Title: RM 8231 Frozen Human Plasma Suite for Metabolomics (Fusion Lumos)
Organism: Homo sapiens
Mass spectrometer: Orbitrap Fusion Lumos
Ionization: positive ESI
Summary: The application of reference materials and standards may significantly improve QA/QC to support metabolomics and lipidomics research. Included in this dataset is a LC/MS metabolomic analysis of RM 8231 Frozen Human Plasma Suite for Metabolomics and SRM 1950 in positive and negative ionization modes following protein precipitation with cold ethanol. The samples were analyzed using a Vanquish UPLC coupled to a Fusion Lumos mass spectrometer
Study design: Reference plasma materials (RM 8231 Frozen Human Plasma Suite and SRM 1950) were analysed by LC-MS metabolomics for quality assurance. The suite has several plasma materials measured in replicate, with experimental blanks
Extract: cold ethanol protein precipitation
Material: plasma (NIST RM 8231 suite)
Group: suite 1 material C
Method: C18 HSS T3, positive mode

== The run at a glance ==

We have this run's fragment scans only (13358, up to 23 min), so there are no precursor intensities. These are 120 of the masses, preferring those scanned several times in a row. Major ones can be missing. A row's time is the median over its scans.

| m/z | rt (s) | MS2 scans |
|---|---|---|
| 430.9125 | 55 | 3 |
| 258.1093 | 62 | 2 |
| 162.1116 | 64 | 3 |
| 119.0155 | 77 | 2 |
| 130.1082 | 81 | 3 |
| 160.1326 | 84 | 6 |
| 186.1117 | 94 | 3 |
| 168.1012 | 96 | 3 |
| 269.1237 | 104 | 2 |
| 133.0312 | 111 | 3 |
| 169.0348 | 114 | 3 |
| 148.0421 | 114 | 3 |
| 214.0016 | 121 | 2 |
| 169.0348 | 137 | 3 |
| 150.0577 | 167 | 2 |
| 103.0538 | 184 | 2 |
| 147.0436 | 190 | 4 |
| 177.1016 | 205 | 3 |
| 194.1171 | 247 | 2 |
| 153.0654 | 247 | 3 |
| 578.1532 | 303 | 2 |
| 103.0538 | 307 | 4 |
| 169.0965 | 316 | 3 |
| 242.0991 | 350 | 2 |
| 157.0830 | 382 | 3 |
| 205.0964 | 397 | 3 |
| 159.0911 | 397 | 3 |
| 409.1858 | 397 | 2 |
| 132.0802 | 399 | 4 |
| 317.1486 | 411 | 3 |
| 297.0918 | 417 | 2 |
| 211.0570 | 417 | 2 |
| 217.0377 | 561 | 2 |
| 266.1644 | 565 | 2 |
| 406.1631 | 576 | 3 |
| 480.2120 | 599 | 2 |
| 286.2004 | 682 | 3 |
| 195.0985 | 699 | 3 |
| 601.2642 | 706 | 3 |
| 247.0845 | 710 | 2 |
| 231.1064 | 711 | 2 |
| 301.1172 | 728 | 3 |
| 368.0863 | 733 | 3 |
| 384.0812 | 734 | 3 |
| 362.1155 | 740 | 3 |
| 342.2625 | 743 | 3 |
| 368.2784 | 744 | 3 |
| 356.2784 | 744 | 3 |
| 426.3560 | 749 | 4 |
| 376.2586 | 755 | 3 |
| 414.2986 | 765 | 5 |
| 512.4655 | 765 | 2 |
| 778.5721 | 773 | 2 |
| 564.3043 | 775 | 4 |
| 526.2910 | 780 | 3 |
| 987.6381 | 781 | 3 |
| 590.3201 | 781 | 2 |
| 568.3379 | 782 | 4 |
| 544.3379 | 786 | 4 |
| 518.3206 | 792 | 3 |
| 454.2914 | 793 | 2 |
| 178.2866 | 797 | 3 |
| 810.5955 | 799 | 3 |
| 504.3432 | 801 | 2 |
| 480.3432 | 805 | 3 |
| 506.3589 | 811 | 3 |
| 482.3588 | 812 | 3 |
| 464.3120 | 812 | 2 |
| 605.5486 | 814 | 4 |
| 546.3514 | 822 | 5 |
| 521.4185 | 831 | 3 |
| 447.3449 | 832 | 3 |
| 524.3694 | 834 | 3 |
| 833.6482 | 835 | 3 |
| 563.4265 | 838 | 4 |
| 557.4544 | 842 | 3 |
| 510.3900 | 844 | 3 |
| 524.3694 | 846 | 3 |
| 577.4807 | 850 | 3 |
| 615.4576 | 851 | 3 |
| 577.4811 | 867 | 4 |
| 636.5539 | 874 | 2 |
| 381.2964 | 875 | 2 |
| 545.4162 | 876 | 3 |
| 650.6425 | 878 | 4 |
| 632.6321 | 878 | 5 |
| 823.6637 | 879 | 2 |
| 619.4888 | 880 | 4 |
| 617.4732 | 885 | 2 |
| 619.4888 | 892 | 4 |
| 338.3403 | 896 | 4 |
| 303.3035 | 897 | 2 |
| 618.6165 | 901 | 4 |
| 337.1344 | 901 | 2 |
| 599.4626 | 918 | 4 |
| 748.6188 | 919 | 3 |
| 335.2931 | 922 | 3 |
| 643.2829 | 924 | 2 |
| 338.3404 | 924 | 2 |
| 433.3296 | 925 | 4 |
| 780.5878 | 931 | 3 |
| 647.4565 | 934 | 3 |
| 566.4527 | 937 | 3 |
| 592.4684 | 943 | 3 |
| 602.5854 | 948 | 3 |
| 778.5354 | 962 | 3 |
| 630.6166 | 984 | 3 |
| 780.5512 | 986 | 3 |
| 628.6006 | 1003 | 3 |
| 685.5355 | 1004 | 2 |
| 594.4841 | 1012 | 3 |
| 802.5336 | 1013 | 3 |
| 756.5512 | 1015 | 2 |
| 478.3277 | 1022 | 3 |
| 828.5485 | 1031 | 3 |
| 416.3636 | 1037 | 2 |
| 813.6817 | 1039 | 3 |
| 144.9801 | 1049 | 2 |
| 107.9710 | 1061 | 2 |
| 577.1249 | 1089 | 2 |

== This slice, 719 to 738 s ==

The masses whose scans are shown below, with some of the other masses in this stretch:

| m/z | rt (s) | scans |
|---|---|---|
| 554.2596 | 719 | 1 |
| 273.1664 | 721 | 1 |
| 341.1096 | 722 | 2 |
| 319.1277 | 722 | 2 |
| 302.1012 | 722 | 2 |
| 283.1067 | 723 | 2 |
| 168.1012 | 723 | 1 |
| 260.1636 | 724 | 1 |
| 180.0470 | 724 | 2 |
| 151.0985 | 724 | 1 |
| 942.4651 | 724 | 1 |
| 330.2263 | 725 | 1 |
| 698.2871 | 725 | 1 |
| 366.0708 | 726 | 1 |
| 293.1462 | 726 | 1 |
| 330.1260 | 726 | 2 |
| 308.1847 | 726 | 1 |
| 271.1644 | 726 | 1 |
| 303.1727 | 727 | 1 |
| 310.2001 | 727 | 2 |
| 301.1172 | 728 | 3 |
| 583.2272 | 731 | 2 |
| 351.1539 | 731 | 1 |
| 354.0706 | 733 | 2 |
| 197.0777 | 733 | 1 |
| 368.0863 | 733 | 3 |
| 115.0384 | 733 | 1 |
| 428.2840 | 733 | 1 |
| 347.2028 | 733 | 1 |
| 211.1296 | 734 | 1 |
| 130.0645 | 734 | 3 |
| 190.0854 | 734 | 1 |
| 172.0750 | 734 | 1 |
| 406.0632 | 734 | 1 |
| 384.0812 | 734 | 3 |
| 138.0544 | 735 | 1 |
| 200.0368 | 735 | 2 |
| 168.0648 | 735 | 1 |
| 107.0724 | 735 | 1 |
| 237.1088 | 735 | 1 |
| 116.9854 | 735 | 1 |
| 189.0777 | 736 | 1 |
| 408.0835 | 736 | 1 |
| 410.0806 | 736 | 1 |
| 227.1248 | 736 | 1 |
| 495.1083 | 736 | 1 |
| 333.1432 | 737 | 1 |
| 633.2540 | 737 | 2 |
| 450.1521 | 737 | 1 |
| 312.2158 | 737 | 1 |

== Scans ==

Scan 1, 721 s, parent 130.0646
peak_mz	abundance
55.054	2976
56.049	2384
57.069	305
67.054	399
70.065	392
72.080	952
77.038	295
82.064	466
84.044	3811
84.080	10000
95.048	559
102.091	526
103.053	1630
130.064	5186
Tentative composition C9H8N+. This spectrum alone may not be enough to confirm it. Much of the strong signal is not assigned to this ion.

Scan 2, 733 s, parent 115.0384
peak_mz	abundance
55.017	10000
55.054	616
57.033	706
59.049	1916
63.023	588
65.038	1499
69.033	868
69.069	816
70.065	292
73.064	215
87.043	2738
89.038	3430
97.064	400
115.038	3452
Ion C5H7O3+, likely [M+H]+ of C5H6O3; structure open.
Candidates for C5H6O3 [M+H]+, with the chance of each: CC1=C(O)C(=O)CO1 7%; 2-methoxy-2H-furan-5-one, COC1C=CC(=O)O1 4%; 3-methoxy-2(5h)-furanone, COC1=CCOC1=O 4%; 4-Methoxy-2(5H)-furanone, COC1=CC(=O)OC1 4%; something else 81%
Fragment ions: m/z 55.017 C3H3O+ loss of C2H4O2; m/z 57.033 C3H5O+ loss of C2H2O2; m/z 59.049 C3H7O+ loss of C2O2; m/z 69.033 C4H5O+ loss of CH2O2; m/z 87.043 C4H7O2+ loss of CO; m/z 115.038 C5H7O3+ precursor

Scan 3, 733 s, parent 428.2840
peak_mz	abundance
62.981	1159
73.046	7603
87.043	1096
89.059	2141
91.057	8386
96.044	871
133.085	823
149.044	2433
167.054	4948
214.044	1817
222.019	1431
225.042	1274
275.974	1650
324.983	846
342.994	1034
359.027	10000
Reads as siloxane background ion.

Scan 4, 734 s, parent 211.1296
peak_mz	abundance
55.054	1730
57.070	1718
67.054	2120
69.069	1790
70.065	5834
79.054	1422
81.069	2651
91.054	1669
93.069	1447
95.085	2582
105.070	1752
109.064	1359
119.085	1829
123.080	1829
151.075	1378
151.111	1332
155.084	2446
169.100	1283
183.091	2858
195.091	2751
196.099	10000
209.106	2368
Low-mass fragments fit 151.075 C9H11O2+, 69.069 C5H9+, 57.070 C4H9+, 55.054 C4H7+. Formula: undetermined. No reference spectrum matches.

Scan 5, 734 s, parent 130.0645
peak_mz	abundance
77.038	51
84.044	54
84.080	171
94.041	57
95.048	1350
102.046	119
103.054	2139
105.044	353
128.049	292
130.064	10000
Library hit: Quinoline; C9H7N; [M+H]+; c1ccc2ncccc2c1. Ambiguous: Isoquinoline (c1ccc2cnccc2c1) fits too. Belongs to Organoheterocyclic compounds > Quinolines and derivatives.
Fragment ions: m/z 77.038 C6H5+ loss of C3H3N; m/z 103.054 C8H7+ loss of HCN; m/z 130.064 C9H8N+ precursor

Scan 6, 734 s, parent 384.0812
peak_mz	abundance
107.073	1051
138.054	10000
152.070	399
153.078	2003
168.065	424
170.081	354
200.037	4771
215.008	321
C16H15F2N3O4S, seen as [M+H]+. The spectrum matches Pantoprazole, O(C)c1c(OC)ccnc1C[S+]([O-])c1nc2cc(OC(F)F)ccc2[nH]1 (MSI level 2). Compound class: Organoheterocyclic compounds / Benzimidazoles.

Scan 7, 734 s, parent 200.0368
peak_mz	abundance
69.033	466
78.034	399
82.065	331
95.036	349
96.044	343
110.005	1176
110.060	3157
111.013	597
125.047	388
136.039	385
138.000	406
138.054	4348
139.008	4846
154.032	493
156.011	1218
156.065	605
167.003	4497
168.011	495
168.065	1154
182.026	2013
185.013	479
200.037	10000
Ion formula C8H10NO3S+; adduct and structure open.
Fragment ions: m/z 69.033 C4H5O+; m/z 78.034 C5H4N+; m/z 82.065 C5H8N+; m/z 96.044 C5H6NO+; m/z 110.005 C5H4NS+ loss of C3H6O3; m/z 110.060 C6H8NO+ loss of C2H2O2S; m/z 111.013 C5H5NS+•; m/z 136.039 C7H6NO2+ loss of CH4OS; m/z 138.000 C6H4NOS+ loss of C2H6O2; m/z 138.054 C7H8NO2+ loss of CH2OS; m/z 139.008 C6H5NOS+•; m/z 154.032 C7H8NOS+ loss of CH2O2; m/z 156.011 C6H6NO2S+ loss of C2H4O; m/z 156.065 C7H10NO3+ loss of CS; m/z 167.003 C7H5NO2S+•; m/z 168.011 C7H6NO2S+ loss of CH4O; m/z 168.065 C8H10NO3+ loss of S; m/z 182.026 C8H8NO2S+ loss of H2O; m/z 200.037 C8H10NO3S+ precursor

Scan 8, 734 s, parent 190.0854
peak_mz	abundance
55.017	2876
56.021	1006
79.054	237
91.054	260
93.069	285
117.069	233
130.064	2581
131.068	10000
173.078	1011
Ion formula C11H12NO2+; adduct and structure open. May be an in-source fragment. Much of the strong signal is not assigned to this ion.

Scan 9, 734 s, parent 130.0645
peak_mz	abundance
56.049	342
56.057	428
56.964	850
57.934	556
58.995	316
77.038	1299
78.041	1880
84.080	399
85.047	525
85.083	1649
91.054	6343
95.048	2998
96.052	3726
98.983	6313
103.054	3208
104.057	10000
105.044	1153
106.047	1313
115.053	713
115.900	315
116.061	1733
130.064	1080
Ion formula C9H8N+; adduct and structure open. This scan alone may not settle the call. Much of the strong signal is not assigned to this ion.

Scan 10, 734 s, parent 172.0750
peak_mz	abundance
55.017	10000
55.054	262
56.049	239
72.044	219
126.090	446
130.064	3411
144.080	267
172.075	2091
Ion formula C11H10NO+; adduct and structure open. Likely class: Indoles and derivatives.
Fragment ions: m/z 55.017 C3H3O+; m/z 130.064 C9H8N+ loss of C2H2O; m/z 172.075 C11H10NO+ precursor

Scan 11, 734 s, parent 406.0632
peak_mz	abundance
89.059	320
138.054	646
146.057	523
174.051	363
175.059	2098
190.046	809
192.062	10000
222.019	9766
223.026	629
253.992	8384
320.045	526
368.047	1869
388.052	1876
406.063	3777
Elutes with scan 6, and the two masses fit one molecule, C16H15F2N3O4S, as [M+H]+ there and [M+Na]+ here. [M+Na]+ of Pantoprazole (C16H15F2N3O4S); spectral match. O(C)c1ccnc(C[S+]([O-])c2nc3cc(OC(F)F)ccc3[nH]2)c1OC. Class: Organoheterocyclic compounds > Benzimidazoles.
Fragment ions: m/z 146.057 C7H9NNaO+; m/z 174.051 C8H9NNaO2+; m/z 368.047 C13H13F2N3NaO4S+ loss of C3H2; m/z 388.052 C16H13F2N3NaO3S+ loss of H2O; m/z 406.063 C16H15F2N3NaO4S+ precursor

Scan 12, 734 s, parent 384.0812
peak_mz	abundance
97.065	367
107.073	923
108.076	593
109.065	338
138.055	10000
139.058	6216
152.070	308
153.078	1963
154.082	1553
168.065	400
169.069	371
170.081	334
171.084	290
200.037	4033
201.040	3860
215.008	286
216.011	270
Level 3: C16H15F2N3O4S | [M+H]+ | Pantoprazole or isomer | COc1ccnc(C[S+]([O-])c2nc3cc(OC(F)F)ccc3[nH]2)c1OC. Compound class: Benzimidazoles.
Fragment ions: m/z 200.037 C5H11FNO4S+

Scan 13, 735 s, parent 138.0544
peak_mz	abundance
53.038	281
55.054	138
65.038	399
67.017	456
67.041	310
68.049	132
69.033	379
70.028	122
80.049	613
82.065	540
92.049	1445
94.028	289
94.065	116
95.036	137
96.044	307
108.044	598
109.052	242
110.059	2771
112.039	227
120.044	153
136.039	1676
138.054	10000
Ion formula C7H8NO2+; adduct and structure open.
Fragment ions: m/z 53.038 C4H5+ loss of C3H3NO2; m/z 55.054 C4H7+ loss of C3HNO2; m/z 65.038 C5H5+ loss of C2H3NO2; m/z 67.017 C4H3O+ loss of C3H5NO; m/z 68.049 C4H6N+ loss of C3H2O2; m/z 69.033 C4H5O+ loss of C3H3NO; m/z 70.028 C3H4NO+ loss of C4H4O; m/z 80.049 C5H6N+ loss of C2H2O2; m/z 82.065 C5H8N+ loss of C2O2; m/z 92.049 C6H6N+ loss of CH2O2; m/z 94.028 C5H4NO+ loss of C2H4O; m/z 94.065 C6H8N+ loss of CO2; m/z 96.044 C5H6NO+ loss of C2H2O; m/z 108.044 C6H6NO+ loss of CH2O; m/z 110.059 C6H8NO+ loss of CO; m/z 112.039 C5H6NO2+ loss of C2H2; m/z 120.044 C7H6NO+ loss of H2O; m/z 138.054 C7H8NO2+ precursor

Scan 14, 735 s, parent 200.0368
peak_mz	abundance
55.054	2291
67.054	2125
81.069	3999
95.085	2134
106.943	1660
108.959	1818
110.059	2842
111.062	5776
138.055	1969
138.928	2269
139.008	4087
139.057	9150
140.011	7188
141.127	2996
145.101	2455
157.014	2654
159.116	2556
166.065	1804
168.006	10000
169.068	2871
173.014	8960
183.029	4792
Ion formula C8H10NO3S+; adduct and structure open. This scan alone may not settle the call. Much of the strong signal is not assigned to this ion.

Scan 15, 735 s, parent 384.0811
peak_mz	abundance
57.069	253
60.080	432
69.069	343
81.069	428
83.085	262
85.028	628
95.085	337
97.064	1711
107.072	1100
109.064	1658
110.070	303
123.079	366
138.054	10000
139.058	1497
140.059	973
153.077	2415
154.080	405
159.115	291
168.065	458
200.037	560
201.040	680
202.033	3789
Likely Pantoprazole, COc1ccnc(CS(=O)c2nc3cc(OC(F)F)ccc3[nH]2)c1OC or a close isomer (C16H15F2N3O4S, [M+H]+). Likely class: Benzimidazoles.
Candidates for C16H15F2N3O4S [M+H]+, with the chance of each: Pantoprazole, COc1ccnc(CS(=O)c2nc3cc(OC(F)F)ccc3[nH]2)c1OC 44%; COc1ccnc(CS(=O)c2nc3ccc(C(O)(F)F)cc3[nH]2)c1OC 3%; something else 53%
Fragment ions: m/z 60.080 C3H10N+; m/z 81.069 C6H9+; m/z 85.028 C4H5O2+; m/z 97.064 C6H9O+; m/z 107.072 C7H9N+•; m/z 109.064 C7H9O+; m/z 138.054 C7H8NO2+; m/z 153.077 C8H11NO2+•

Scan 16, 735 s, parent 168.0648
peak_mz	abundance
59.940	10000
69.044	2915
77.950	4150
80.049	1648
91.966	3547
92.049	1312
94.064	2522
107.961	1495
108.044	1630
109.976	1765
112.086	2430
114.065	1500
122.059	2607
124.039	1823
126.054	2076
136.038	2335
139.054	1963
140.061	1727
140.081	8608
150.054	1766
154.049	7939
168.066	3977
Ion formula C8H10NO3+; adduct and structure open. This ion alone may not settle the call.

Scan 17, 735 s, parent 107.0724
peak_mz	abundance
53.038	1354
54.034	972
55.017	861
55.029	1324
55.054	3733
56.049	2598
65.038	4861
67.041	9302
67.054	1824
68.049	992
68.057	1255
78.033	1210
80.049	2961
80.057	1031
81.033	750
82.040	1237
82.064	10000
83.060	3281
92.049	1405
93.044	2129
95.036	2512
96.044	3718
Low-mass fragments fit 92.049 C6H6N+, 80.049 C5H6N+, 78.033 C5H4N+, 68.049 C4H6N+, 67.054 C5H7+, 65.038 C5H5+, 54.034 C3H4N+, 53.038 C4H5+. Formula: undetermined. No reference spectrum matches.

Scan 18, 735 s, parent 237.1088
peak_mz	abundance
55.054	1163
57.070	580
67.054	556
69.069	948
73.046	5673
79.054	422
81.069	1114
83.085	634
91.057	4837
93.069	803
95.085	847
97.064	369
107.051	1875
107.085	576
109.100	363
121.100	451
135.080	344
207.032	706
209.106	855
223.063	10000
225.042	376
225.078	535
Reads as siloxane background ion.

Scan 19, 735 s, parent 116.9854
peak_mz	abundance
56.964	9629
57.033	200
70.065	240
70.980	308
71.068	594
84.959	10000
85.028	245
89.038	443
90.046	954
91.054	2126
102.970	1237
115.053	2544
Reads as inorganic or metal-containing ion.

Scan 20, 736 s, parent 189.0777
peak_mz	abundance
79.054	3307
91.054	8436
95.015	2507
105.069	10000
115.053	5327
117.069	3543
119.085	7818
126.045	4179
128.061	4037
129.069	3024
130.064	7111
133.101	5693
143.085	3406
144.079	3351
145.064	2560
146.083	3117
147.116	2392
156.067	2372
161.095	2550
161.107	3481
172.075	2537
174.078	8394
Low-mass fragments fit 144.079 C10H10N+, 143.085 C11H11+, 130.064 C9H8N+, 129.069 C10H9+, 119.085 C9H11+, 117.069 C9H9+, 115.053 C9H7+, 79.054 C6H7+. Often a marker: 130.064 (indole methylene); isomers are possible. Formula: undetermined. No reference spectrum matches.

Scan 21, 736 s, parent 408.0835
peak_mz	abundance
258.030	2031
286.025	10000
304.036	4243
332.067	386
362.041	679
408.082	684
Tentatively CCOC(=O)c1c(COCC(=O)O)nc(C)c(C(=O)O)c1-c1ccccc1Cl (C19H18ClNO7, [M+H]+). Likely class: Benzene and substituted derivatives.
Candidates for C19H18ClNO7 [M+H]+, with the chance of each: CCOC(=O)c1c(COCC(=O)O)nc(C)c(C(=O)O)c1-c1ccccc1Cl 70%; CCOC(=O)c1c(C)nc(CO)c(C(=O)OCC(=O)O)c1-c1ccccc1Cl (in silico) 3%; something else 27%
Fragment ions: m/z 258.030 C14H9ClNO2+; m/z 286.025 C15H9ClNO3+; m/z 304.036 C15H11ClNO4+; m/z 362.041 C17H13ClNO6+ loss of C2H6O; m/z 408.082 C19H19ClNO7+ precursor

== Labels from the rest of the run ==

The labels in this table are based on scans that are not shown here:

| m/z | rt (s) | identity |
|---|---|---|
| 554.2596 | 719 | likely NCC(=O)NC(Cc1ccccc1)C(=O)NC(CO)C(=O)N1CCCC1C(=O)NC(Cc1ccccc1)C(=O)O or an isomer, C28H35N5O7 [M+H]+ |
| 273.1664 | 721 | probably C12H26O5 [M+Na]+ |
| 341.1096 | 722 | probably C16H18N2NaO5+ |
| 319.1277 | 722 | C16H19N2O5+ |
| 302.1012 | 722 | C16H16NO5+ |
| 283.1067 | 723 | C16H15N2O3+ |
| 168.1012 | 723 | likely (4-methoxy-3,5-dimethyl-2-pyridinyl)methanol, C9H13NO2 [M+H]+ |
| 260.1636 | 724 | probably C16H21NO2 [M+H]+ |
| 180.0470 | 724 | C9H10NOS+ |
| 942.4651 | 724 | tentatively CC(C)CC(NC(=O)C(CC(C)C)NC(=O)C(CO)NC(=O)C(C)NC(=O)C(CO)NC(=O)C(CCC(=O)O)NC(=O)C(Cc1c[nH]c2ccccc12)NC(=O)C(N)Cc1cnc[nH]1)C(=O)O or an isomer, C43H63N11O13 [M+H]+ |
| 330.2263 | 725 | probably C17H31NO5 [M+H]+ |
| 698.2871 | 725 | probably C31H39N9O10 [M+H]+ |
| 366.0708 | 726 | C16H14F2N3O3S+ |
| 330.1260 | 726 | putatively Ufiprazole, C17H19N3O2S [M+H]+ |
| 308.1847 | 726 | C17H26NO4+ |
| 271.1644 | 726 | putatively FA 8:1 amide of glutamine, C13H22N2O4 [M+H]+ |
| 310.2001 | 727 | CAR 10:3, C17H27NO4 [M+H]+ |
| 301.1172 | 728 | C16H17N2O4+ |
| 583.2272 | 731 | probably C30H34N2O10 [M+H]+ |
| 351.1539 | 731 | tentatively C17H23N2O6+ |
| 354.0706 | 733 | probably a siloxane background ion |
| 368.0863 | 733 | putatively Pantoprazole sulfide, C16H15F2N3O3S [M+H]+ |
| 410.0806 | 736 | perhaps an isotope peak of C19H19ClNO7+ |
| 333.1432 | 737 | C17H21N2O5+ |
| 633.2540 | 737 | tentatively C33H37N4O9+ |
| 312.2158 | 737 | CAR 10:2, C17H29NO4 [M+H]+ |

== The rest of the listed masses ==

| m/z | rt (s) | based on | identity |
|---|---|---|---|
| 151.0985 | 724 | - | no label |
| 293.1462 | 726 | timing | probably [M+Na]+ of the molecule that gives 271.1644 (putatively FA 8:1 amide of glutamine) |
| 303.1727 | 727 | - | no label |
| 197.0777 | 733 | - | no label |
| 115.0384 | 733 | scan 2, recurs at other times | probably C5H6O3 [M+H]+ (perhaps background, or a peak's tail) |
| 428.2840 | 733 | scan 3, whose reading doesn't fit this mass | no label |
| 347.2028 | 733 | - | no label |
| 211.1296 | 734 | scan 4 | no label |
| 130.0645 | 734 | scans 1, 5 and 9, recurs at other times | putatively Quinoline or an isomer, C9H7N [M+H]+ (perhaps background, or a peak's tail) |
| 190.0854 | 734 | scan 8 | probably C11H12NO2+ (the spectrum may be mixed) |
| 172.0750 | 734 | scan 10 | C11H10NO+ |
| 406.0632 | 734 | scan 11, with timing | probably [M+Na]+ of the molecule that gives 384.0812 (putatively Pantoprazole) |
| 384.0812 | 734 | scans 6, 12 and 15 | putatively Pantoprazole, C16H15F2N3O4S [M+H]+ |
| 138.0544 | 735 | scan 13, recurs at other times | C7H8NO2+ (perhaps background, or a peak's tail) |
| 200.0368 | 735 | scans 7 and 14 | C8H10NO3S+ |
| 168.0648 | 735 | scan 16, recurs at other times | probably C8H10NO3+ (perhaps background, or a peak's tail) |
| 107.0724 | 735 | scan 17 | no label |
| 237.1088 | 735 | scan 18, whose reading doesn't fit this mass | no label |
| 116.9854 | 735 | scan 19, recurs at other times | probably an inorganic or metal-containing ion (perhaps background, or a peak's tail) |
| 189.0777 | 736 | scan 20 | no label |
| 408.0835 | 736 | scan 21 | tentatively CCOC(=O)c1c(COCC(=O)O)nc(C)c(C(=O)O)c1-c1ccccc1Cl, C19H18ClNO7 [M+H]+ |
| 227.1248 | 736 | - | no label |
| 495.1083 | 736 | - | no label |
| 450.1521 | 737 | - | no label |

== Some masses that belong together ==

- At 726 s, 2 masses probably come from one molecule, putatively FA 8:1 amide of glutamine (C13H22N2O4): 271.1644 [M+H]+ and 293.1462 [M+Na]+.
- At 734 s, 2 masses probably come from one molecule, putatively Pantoprazole (C16H15F2N3O4S): 384.0812 [M+H]+ and 406.0632 [M+Na]+.